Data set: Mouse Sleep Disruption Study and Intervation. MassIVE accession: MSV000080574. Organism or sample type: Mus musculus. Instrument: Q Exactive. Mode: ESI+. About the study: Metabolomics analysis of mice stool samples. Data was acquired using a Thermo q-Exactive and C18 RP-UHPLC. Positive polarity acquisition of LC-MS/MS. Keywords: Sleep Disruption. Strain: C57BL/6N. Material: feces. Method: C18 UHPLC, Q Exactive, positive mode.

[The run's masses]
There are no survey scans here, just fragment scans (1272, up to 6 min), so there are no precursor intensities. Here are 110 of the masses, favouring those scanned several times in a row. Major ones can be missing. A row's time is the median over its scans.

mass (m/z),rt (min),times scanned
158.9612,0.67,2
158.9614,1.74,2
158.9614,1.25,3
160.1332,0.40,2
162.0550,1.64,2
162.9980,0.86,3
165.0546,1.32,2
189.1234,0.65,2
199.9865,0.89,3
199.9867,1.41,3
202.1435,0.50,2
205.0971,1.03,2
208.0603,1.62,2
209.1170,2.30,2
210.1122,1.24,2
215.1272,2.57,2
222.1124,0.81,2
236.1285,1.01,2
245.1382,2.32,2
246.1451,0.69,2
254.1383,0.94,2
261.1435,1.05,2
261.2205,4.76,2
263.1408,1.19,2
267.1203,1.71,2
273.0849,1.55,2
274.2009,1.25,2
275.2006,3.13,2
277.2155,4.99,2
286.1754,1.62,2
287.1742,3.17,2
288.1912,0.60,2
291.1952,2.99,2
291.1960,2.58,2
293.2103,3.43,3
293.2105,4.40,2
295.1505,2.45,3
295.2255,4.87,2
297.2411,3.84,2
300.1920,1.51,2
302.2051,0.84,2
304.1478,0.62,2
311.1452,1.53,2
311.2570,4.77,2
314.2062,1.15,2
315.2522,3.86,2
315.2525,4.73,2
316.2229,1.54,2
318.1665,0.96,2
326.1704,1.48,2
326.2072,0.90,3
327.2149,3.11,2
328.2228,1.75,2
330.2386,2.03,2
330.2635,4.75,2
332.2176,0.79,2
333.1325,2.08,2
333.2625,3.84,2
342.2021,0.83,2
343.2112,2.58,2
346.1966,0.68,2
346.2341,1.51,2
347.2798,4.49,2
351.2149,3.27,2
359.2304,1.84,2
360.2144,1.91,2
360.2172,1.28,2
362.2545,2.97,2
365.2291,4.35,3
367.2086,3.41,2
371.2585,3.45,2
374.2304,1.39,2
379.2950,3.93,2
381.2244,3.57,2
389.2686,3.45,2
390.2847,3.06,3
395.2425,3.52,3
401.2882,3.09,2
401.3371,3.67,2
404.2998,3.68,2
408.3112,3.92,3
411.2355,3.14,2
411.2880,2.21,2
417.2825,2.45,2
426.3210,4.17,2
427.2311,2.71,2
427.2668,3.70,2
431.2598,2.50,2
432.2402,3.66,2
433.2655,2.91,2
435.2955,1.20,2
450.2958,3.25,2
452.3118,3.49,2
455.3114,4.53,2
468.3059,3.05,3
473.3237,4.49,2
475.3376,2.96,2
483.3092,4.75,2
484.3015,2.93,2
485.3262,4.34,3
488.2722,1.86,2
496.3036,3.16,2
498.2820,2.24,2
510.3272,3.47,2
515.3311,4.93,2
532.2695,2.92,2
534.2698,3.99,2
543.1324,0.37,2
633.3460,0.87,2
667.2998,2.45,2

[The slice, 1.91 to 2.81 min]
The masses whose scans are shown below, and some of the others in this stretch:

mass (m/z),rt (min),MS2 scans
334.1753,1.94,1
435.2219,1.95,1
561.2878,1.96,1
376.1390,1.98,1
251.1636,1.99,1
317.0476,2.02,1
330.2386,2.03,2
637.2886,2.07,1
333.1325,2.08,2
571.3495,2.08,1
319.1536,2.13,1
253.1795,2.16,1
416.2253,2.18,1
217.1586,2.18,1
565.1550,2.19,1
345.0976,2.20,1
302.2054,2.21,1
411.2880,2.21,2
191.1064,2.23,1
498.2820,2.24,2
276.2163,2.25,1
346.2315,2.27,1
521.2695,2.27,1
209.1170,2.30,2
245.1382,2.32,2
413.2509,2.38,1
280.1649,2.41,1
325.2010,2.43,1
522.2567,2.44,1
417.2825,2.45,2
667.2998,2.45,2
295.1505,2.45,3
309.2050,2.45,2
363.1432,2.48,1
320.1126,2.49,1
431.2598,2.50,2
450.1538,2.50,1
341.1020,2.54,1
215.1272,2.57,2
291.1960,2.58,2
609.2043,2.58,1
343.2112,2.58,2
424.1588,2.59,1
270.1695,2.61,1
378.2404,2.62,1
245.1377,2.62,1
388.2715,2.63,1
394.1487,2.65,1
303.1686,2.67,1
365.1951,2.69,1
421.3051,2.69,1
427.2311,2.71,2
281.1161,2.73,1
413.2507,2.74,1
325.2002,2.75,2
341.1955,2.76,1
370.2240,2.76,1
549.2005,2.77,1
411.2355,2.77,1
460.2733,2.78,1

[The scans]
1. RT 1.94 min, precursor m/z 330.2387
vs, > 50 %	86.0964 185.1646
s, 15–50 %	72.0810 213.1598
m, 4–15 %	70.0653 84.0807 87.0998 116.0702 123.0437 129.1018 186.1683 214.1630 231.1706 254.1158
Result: Ion C16H32N3O4+, likely [M+H]+ of C16H31N3O4; structure open.
Annotated peaks: 231.1706 = C11H23N2O3+ (loss of C5H9NO); 213.1598 = C11H21N2O2+ (loss of C5H11NO2); 185.1646 = C10H21N2O+ (loss of C6H11NO3); 129.1018 = C6H13N2O+; 123.0437 = C7H7O2+; 116.0702 = C5H10NO2+; 86.0964 = C5H12N+; 84.0807 = C5H10N+; 72.0810 = C4H10N+; 70.0653 = C4H8N+
Possible structures for C16H31N3O4 [M+H]+ (probability): Leu-Val-Val, CC(C)CC(N)C(=O)NC(C(=O)NC(C(=O)O)C(C)C)C(C)C, p=11%; Ile-Val-Val, CCC(C)C(N)C(=O)NC(C(=O)NC(C(=O)O)C(C)C)C(C)C, p=5%; Val-Ile-Val, CCC(C)C(NC(=O)C(N)C(C)C)C(=O)NC(C(=O)O)C(C)C, p=5%; Val-Leu-Val, CC(C)CC(NC(=O)C(N)C(C)C)C(=O)NC(C(=O)O)C(C)C, p=3%; not listed, p=76%

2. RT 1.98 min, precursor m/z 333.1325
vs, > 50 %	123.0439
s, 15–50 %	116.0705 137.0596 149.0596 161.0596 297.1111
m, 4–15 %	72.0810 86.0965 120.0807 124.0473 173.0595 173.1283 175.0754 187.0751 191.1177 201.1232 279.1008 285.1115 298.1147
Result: Losses from the precursor: 2 H2O to 297.1111, C6H10O4 to 187.0751. Fragments with one fitting formula: 120.0807 C8H10N+, 116.0705 C5H10NO2+, 86.0965 C5H12N+, 72.0810 C4H10N+.

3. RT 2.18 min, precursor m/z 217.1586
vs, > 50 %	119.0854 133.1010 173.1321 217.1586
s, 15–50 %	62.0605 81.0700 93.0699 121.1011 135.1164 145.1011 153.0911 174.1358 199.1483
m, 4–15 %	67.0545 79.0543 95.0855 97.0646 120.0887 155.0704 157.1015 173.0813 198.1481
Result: The ion is C15H21O+.
Annotated peaks: 217.1586 = C15H21O+ precursor; 199.1483 = C15H19+ (loss of H2O); 173.1321 = C13H17+ (loss of C2H4O); 157.1015 = C12H13+ (loss of C3H8O); 145.1011 = C11H13+ (loss of C4H8O); 135.1164 = C10H15+ (loss of C5H6O); 133.1010 = C10H13+ (loss of C5H8O); 119.0854 = C9H11+ (loss of C6H10O); 97.0646 = C6H9O+ (loss of C9H12); 95.0855 = C7H11+ (loss of C8H10O); 93.0699 = C7H9+ (loss of C8H12O); 81.0700 = C6H9+ (loss of C9H12O); 79.0543 = C6H7+ (loss of C9H14O); 67.0545 = C5H7+ (loss of C10H14O)

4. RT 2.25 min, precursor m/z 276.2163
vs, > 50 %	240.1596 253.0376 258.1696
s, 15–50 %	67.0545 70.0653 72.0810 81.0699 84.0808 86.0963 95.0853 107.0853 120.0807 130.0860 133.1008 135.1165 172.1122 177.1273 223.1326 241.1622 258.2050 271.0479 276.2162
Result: Ion formula probably C14H30NO4+. This scan alone may not settle the call.
Annotated peaks: 276.2162 = C14H30NO4+ precursor; 258.2050 = C14H28NO3+ (loss of H2O); 177.1273 = C12H17O+; 135.1165 = C10H15+; 133.1008 = C10H13+; 130.0860 = C6H12NO2+ (loss of C8H18O2); 120.0807 = C8H10N+; 107.0853 = C8H11+; 95.0853 = C7H11+; 86.0963 = C5H12N+ (loss of C9H18O4); 84.0808 = C5H10N+ (loss of C9H20O4); 81.0699 = C6H9+; 72.0810 = C4H10N+; 70.0653 = C4H8N+; 67.0545 = C5H7+

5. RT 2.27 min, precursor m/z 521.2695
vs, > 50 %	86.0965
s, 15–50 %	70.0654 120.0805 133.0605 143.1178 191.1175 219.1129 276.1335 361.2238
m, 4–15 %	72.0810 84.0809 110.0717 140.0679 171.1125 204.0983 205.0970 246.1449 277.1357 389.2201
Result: Ion C24H37N6O7+, likely [M+H]+ of C24H36N6O7; structure open. Class: Polypeptides.
Annotated peaks: 276.1335 = C14H18N3O3+; 246.1449 = C10H20N3O4+; 219.1129 = C12H15N2O2+; 205.0970 = C11H13N2O2+; 204.0983 = C7H14N3O4+; 191.1175 = C11H15N2O+; 171.1125 = C8H15N2O2+; 143.1178 = C7H15N2O+; 133.0605 = C4H9N2O3+; 120.0805 = C8H10N+; 110.0717 = C5H8N3+; 86.0965 = C5H12N+; 84.0809 = C5H10N+; 72.0810 = C4H10N+; 70.0654 = C4H8N+
Possible structures for C24H36N6O7 [M+H]+ (probability): CCC(C)C(NC(=O)CNC(=O)C(Cc1ccccc1)NC(=O)C(C)N)C(=O)NC(CC(N)=O)C(=O)O, p=45%; not listed, p=55%

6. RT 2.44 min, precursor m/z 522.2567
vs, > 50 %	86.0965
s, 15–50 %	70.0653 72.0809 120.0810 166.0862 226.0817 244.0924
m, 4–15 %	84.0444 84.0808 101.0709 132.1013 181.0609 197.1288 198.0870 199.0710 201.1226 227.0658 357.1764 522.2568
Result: Ion C24H36N5O8+, likely [M+H]+ of C24H35N5O8; structure open. Class: Polypeptides.
Annotated peaks: 522.2568 = C24H36N5O8+ precursor; 357.1764 = C15H25N4O6+ (loss of C9H11NO2); 244.0924 = C9H14N3O5+; 227.0658 = C9H11N2O5+; 226.0817 = C9H12N3O4+; 201.1226 = C9H17N2O3+; 199.0710 = C8H11N2O4+; 198.0870 = C8H12N3O3+; 197.1288 = C10H17N2O2+; 181.0609 = C8H9N2O3+; 166.0862 = C9H12NO2+; 132.1013 = C6H14NO2+; 120.0810 = C8H10N+; 101.0709 = C4H9N2O+; 86.0965 = C5H12N+; 84.0808 = C5H10N+; 84.0444 = C4H6NO+; 72.0809 = C4H10N+; 70.0653 = C4H8N+
Possible structures for C24H35N5O8 [M+H]+ (probability): CCC(C)C(NC(=O)C(CC(=O)O)NC(=O)C(N)CCC(N)=O)C(=O)NC(Cc1ccccc1)C(=O)O (in silico), p=13%; not listed, p=87%

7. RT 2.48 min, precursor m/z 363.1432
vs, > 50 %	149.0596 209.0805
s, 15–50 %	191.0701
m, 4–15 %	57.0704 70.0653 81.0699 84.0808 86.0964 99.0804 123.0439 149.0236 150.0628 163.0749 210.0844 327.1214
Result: Ion C19H23O7+, likely [M+H]+ of C19H22O7; structure open.
Annotated peaks: 327.1214 = C19H19O5+ (loss of 2 H2O); 209.0805 = C11H13O4+ (loss of C8H10O3); 191.0701 = C11H11O3+ (loss of C8H12O4); 163.0749 = C10H11O2+; 149.0596 = C9H9O2+; 149.0236 = C8H5O3+; 123.0439 = C7H7O2+; 99.0804 = C6H11O+; 81.0699 = C6H9+; 57.0704 = C4H9+

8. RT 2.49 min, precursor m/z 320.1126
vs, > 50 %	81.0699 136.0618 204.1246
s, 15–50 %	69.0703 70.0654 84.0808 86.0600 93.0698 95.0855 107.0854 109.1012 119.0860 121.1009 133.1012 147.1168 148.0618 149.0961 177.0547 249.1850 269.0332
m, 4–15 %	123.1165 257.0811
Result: The ion is C16H18NO6+.
Annotated peaks: 257.0811 = C15H13O4+ (loss of CH5NO2); 177.0547 = C10H9O3+ (loss of C6H9NO3); 149.0961 = C10H13O+ (loss of C6H5NO5); 147.1168 = C11H15+ (loss of C5H3NO6); 133.1012 = C10H13+ (loss of C6H5NO6); 119.0860 = C9H11+; 109.1012 = C8H13+; 107.0854 = C8H11+; 95.0855 = C7H11+; 93.0698 = C7H9+; 81.0699 = C6H9+; 69.0703 = C5H9+

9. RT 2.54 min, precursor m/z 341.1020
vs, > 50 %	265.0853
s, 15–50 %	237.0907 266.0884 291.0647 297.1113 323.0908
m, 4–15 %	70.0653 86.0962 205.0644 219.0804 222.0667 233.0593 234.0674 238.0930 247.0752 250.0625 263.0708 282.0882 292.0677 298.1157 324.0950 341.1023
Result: Ion C19H17O6+, likely [M+H]+ of C19H16O6; structure open.
Annotated peaks: 341.1023 = C19H17O6+ precursor; 323.0908 = C19H15O5+ (loss of H2O); 297.1113 = C18H17O4+ (loss of CO2); 291.0647 = C18H11O4+; 265.0853 = C17H13O3+ (loss of C2H4O3); 263.0708 = C17H11O3+ (loss of C2H6O3); 247.0752 = C17H11O2+ (loss of C2H6O4); 237.0907 = C16H13O2+ (loss of C3H4O4); 233.0593 = C16H9O2+ (loss of C3H8O4); 219.0804 = C16H11O+ (loss of C3H6O5); 205.0644 = C15H9O+ (loss of C4H8O5)

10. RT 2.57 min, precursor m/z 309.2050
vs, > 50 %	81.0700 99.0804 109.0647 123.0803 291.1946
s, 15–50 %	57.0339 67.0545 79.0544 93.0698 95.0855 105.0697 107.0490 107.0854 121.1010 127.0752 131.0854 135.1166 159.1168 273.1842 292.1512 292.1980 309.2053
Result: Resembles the [M+H-2H2O]+ spectrum of FA 18:2;O3 (m/z 293.2111); the precursor differs by +O. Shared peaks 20, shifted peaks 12. Ion formula C18H29O4+. The link is tentative.
Annotated peaks: 309.2053 = C18H29O4+ precursor; 291.1946 = C18H27O3+ (loss of H2O); 273.1842 = C18H25O2+ (loss of 2 H2O); 159.1168 = C12H15+ (loss of C6H14O4); 135.1166 = C10H15+ (loss of C8H14O4); 131.0854 = C10H11+ (loss of C8H18O4); 123.0803 = C8H11O+ (loss of C10H18O3); 109.0647 = C7H9O+; 107.0854 = C8H11+; 107.0490 = C7H7O+; 105.0697 = C8H9+; 99.0804 = C6H11O+; 95.0855 = C7H11+; 93.0698 = C7H9+; 81.0700 = C6H9+; 79.0544 = C6H7+; 67.0545 = C5H7+

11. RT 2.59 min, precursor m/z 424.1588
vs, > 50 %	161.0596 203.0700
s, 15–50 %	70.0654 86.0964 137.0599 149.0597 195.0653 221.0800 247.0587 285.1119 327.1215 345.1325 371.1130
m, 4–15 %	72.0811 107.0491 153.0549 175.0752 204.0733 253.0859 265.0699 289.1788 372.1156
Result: Ion C20H26NO9+, likely [M+NH4]+ of C20H22O9; structure open.
Annotated peaks: 371.1130 = C20H19O7+ (loss of 2 H2O + NH3); 345.1325 = C19H21O6+ (loss of CH5NO3); 327.1215 = C19H19O5+; 289.1788 = C18H25O3+ (loss of C2HNO6); 285.1119 = C17H17O4+ (loss of C3H9NO5); 265.0699 = C13H13O6+ (loss of C7H13NO3); 247.0587 = C13H11O5+ (loss of C7H15NO4); 221.0800 = C12H13O4+; 203.0700 = C12H11O3+; 195.0653 = C10H11O4+; 175.0752 = C11H11O2+; 161.0596 = C10H9O2+; 153.0549 = C8H9O3+; 149.0597 = C9H9O2+; 137.0599 = C8H9O2+; 107.0491 = C7H7O+
Possible structures for C20H22O9 [M+NH4]+ (probability): COc1cc(C(O)C(Oc2ccc(CCC(=O)O)cc2OC)C(=O)O)ccc1O (in silico), p=15%; COC(=O)C(c1ccc(O)c(OC)c1)C(CO)Oc1ccc(C(=O)O)cc1OC, p=3%; not listed, p=82%

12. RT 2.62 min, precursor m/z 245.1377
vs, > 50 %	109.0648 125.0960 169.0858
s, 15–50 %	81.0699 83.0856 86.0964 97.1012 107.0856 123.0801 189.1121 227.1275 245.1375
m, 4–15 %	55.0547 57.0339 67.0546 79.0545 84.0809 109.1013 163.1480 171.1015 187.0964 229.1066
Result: Formula C12H20O5 ([M+H]+), rings plus double bonds: 3. No structure assigned.
Annotated peaks: 245.1375 = C12H21O5+ precursor; 229.1066 = C11H17O5+ (loss of CH4); 227.1275 = C12H19O4+ (loss of H2O); 189.1121 = C9H17O4+ (loss of C3H4O); 187.0964 = C9H15O4+ (loss of C3H6O); 171.1015 = C9H15O3+ (loss of C3H6O2); 169.0858 = C9H13O3+ (loss of C3H8O2); 125.0960 = C8H13O+ (loss of C4H8O4); 123.0801 = C8H11O+ (loss of C4H10O4); 109.1013 = C8H13+ (loss of C4H8O5); 109.0648 = C7H9O+ (loss of C5H12O4); 107.0856 = C8H11+ (loss of C4H10O5); 97.1012 = C7H13+ (loss of C5H8O5); 83.0856 = C6H11+ (loss of C6H10O5); 81.0699 = C6H9+ (loss of C6H12O5); 79.0545 = C6H7+ (loss of C6H14O5); 67.0546 = C5H7+ (loss of C7H14O5); 57.0339 = C3H5O+ (loss of C9H16O4); 55.0547 = C4H7+ (loss of C8H14O5)

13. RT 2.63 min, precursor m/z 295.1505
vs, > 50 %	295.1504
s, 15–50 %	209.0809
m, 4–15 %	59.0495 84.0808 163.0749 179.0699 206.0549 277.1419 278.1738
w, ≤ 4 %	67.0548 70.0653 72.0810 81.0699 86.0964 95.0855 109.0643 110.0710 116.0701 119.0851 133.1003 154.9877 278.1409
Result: Fragments with one fitting formula: 133.1003 C10H13+, 119.0851 C9H11+, 116.0701 C5H10NO2+, 95.0855 C7H11+, 86.0964 C5H12N+, 84.0808 C5H10N+, 81.0699 C6H9+, 72.0810 C4H10N+, 70.0653 C4H8N+, 67.0548 C5H7+, 59.0495 C3H7O+. Possible markers: 86.0964 (leucine or isoleucine immonium), 84.0808 (lysine or pipecolate immonium), 70.0653 (proline immonium).

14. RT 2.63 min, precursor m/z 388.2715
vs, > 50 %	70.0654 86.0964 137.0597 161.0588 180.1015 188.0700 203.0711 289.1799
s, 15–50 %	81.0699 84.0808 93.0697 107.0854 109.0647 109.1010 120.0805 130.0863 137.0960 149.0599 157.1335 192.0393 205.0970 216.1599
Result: Fragments with one fitting formula: 120.0805 C8H10N+, 109.1010 C8H13+, 107.0854 C8H11+, 93.0697 C7H9+, 86.0964 C5H12N+, 84.0808 C5H10N+, 81.0699 C6H9+, 70.0654 C4H8N+. Possible markers: 120.0805 (phenylalanine immonium), 86.0964 (leucine or isoleucine immonium), 84.0808 (lysine or pipecolate immonium).

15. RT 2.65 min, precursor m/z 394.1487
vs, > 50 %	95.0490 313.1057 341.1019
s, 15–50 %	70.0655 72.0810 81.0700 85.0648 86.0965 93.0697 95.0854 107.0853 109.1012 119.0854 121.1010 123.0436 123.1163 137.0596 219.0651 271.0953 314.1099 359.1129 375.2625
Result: Ion formula probably C19H24NO8+.
Annotated peaks: 359.1129 = C19H19O7+ (loss of H2O + NH3); 341.1019 = C19H17O6+ (loss of 2 H2O + NH3); 313.1057 = C18H17O5+; 271.0953 = C16H15O4+ (loss of C3H9NO4); 219.0651 = C12H11O4+ (loss of C7H13NO4); 137.0596 = C8H9O2+; 123.1163 = C9H15+; 123.0436 = C7H7O2+; 119.0854 = C9H11+; 109.1012 = C8H13+; 107.0853 = C8H11+; 95.0854 = C7H11+; 95.0490 = C6H7O+; 93.0697 = C7H9+; 86.0965 = C5H12N+; 85.0648 = C5H9O+; 81.0700 = C6H9+; 72.0810 = C4H10N+; 70.0655 = C4H8N+

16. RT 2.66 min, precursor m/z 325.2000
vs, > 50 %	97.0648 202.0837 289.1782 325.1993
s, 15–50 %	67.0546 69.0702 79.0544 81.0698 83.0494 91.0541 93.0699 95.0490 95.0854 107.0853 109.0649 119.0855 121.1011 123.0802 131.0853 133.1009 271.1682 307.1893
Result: Ion formula probably C18H29O5+.
Annotated peaks: 325.1993 = C18H29O5+ precursor; 307.1893 = C18H27O4+ (loss of H2O); 289.1782 = C18H25O3+ (loss of 2 H2O); 271.1682 = C18H23O2+ (loss of 3 H2O); 133.1009 = C10H13+ (loss of C8H16O5); 131.0853 = C10H11+ (loss of C8H18O5); 123.0802 = C8H11O+; 119.0855 = C9H11+; 109.0649 = C7H9O+; 107.0853 = C8H11+; 97.0648 = C6H9O+; 95.0854 = C7H11+; 95.0490 = C6H7O+; 93.0699 = C7H9+; 91.0541 = C7H7+; 83.0494 = C5H7O+; 81.0698 = C6H9+; 79.0544 = C6H7+; 69.0702 = C5H9+; 67.0546 = C5H7+

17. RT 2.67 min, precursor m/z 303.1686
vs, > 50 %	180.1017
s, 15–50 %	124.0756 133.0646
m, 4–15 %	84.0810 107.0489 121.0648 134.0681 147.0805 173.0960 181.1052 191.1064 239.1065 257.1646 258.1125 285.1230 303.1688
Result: The ion is C17H23N2O3+.
Annotated peaks: 303.1688 = C17H23N2O3+ precursor; 258.1125 = C15H16NO3+ (loss of C2H7N); 257.1646 = C16H21N2O+ (loss of CH2O2); 239.1065 = C16H15O2+; 191.1064 = C12H15O2+ (loss of C5H8N2O); 180.1017 = C10H14NO2+ (loss of C7H9NO); 173.0960 = C12H13O+ (loss of C5H10N2O2); 147.0805 = C10H11O+ (loss of C7H12N2O2); 133.0646 = C9H9O+ (loss of C8H14N2O2); 124.0756 = C7H10NO+ (loss of C10H13NO2); 121.0648 = C8H9O+ (loss of C9H14N2O2); 107.0489 = C7H7O+ (loss of C10H16N2O2); 84.0810 = C5H10N+

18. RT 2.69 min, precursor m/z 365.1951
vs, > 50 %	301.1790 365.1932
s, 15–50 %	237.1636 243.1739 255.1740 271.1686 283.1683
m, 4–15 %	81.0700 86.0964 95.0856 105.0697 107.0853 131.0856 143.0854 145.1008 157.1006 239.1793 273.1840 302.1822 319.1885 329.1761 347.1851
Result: Formula C20H28O6 ([M+H]+), rings plus double bonds: 7. No structure assigned.
Annotated peaks: 365.1932 = C20H29O6+ precursor; 347.1851 = C20H27O5+ (loss of H2O); 329.1761 = C20H25O4+ (loss of 2 H2O); 319.1885 = C19H27O4+ (loss of CH2O2); 301.1790 = C19H25O3+ (loss of CH2O2 + H2O); 283.1683 = C19H23O2+; 273.1840 = C18H25O2+ (loss of C2H4O4); 271.1686 = C18H23O2+ (loss of C2H6O4); 255.1740 = C18H23O+ (loss of C2H6O5); 243.1739 = C17H23O+ (loss of C3H6O5); 239.1793 = C18H23+ (loss of C2H6O6); 237.1636 = C18H21+; 157.1006 = C12H13+; 145.1008 = C11H13+; 143.0854 = C11H11+; 131.0856 = C10H11+; 107.0853 = C8H11+; 105.0697 = C8H9+; 95.0856 = C7H11+; 81.0700 = C6H9+

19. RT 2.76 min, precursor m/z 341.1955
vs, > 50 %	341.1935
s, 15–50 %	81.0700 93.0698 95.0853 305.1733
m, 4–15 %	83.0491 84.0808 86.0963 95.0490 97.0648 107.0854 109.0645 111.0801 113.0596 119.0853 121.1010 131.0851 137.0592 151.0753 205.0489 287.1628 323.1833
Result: Losses from the precursor: 2 H2O to 305.1733, 3 H2O to 287.1628. Fragments with one fitting formula: 131.0851 C10H11+, 119.0853 C9H11+, 107.0854 C8H11+, 95.0853 C7H11+, 93.0698 C7H9+, 86.0963 C5H12N+, 84.0808 C5H10N+, 81.0700 C6H9+. Possible markers: 86.0963 (leucine or isoleucine immonium), 84.0808 (lysine or pipecolate immonium).

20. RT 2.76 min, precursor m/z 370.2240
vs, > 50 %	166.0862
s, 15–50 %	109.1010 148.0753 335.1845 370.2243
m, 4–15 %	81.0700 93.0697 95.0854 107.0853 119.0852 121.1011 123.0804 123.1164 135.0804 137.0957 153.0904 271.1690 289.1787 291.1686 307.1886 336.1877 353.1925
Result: Ion formula probably C19H32NO6+. This scan alone may not settle the call.
Annotated peaks: 370.2243 = C19H32NO6+ precursor; 335.1845 = C19H27O5+ (loss of H2O + NH3); 307.1886 = C18H27O4+ (loss of CH5NO2); 289.1787 = C18H25O3+; 271.1690 = C18H23O2+; 166.0862 = C9H12NO2+; 153.0904 = C9H13O2+; 137.0957 = C9H13O+; 135.0804 = C9H11O+; 123.1164 = C9H15+; 123.0804 = C8H11O+; 119.0852 = C9H11+; 109.1010 = C8H13+; 107.0853 = C8H11+; 95.0854 = C7H11+; 93.0697 = C7H9+; 81.0700 = C6H9+

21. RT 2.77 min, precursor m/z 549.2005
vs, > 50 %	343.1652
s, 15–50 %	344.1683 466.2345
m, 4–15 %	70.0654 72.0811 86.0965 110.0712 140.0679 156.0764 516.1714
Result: Fragments with one fitting formula: 86.0965 C5H12N+, 72.0811 C4H10N+, 70.0654 C4H8N+.

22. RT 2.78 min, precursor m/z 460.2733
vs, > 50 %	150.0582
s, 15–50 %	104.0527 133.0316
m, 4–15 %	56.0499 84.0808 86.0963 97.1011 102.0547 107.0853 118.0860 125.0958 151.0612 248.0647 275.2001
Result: Ion C23H42NO6S+, likely [M+H]+ of C23H41NO6S; structure open. Class: Carboxylic acids and derivatives.
Annotated peaks: 275.2001 = C18H27O2+; 150.0582 = C5H12NO2S+; 133.0316 = C5H9O2S+; 125.0958 = C8H13O+; 118.0860 = C5H12NO2+; 107.0853 = C8H11+; 104.0527 = C4H10NS+; 102.0547 = C4H8NO2+; 97.1011 = C7H13+; 86.0963 = C5H12N+; 84.0808 = C5H10N+; 56.0499 = C3H6N+

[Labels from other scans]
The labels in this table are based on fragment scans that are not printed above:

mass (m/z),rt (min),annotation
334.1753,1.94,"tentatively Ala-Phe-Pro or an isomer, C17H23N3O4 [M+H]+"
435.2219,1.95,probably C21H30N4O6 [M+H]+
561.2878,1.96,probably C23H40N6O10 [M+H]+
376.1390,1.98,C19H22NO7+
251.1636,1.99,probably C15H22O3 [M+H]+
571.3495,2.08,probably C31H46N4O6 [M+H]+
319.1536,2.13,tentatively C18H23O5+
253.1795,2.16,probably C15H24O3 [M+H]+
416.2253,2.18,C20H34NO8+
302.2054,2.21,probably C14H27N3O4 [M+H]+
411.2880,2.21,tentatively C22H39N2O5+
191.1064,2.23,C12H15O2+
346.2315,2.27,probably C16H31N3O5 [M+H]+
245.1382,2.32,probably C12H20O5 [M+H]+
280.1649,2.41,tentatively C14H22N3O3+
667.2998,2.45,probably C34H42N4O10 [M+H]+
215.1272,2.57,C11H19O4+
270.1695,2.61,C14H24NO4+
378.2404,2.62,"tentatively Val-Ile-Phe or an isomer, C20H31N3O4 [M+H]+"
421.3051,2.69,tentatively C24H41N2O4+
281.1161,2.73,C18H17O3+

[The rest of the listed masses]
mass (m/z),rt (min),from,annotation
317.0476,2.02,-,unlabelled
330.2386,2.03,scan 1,probably C16H31N3O4 [M+H]+
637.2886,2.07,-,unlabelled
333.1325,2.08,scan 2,unlabelled
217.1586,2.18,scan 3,C15H21O+
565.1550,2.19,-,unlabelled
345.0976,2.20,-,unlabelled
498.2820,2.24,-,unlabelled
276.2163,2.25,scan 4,tentatively C14H30NO4+
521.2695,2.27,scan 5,probably C24H36N6O7 [M+H]+
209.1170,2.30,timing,probably [M+H-2H2O]+ of the molecule that gives 245.1382 (C12H20O5)
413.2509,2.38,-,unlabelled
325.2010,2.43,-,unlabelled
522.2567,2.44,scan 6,probably C24H35N5O8 [M+H]+
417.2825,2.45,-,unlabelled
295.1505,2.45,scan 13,unlabelled
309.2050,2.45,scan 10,C18H29O4+
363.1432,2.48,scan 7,probably C19H22O7 [M+H]+
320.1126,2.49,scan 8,C16H18NO6+
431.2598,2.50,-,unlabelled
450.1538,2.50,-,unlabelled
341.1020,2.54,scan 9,probably C19H16O6 [M+H]+
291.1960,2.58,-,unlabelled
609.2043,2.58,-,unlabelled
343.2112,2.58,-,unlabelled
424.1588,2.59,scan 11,probably C20H22O9 [M+NH4]+
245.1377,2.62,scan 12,probably C12H20O5 [M+H]+
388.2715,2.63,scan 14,unlabelled
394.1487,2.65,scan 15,tentatively C19H24NO8+
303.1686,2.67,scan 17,C17H23N2O3+
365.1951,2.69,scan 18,probably C20H28O6 [M+H]+
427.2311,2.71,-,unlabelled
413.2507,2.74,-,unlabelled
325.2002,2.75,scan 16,tentatively C18H29O5+
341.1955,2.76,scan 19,unlabelled
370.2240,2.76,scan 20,tentatively C19H32NO6+
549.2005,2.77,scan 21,unlabelled
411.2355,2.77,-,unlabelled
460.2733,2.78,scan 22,probably C23H41NO6S [M+H]+

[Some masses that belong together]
- At 2.32 min, 2 masses probably come from one molecule, C12H20O5: 245.1382 [M+H]+ and 209.1170 [M+H-2H2O]+.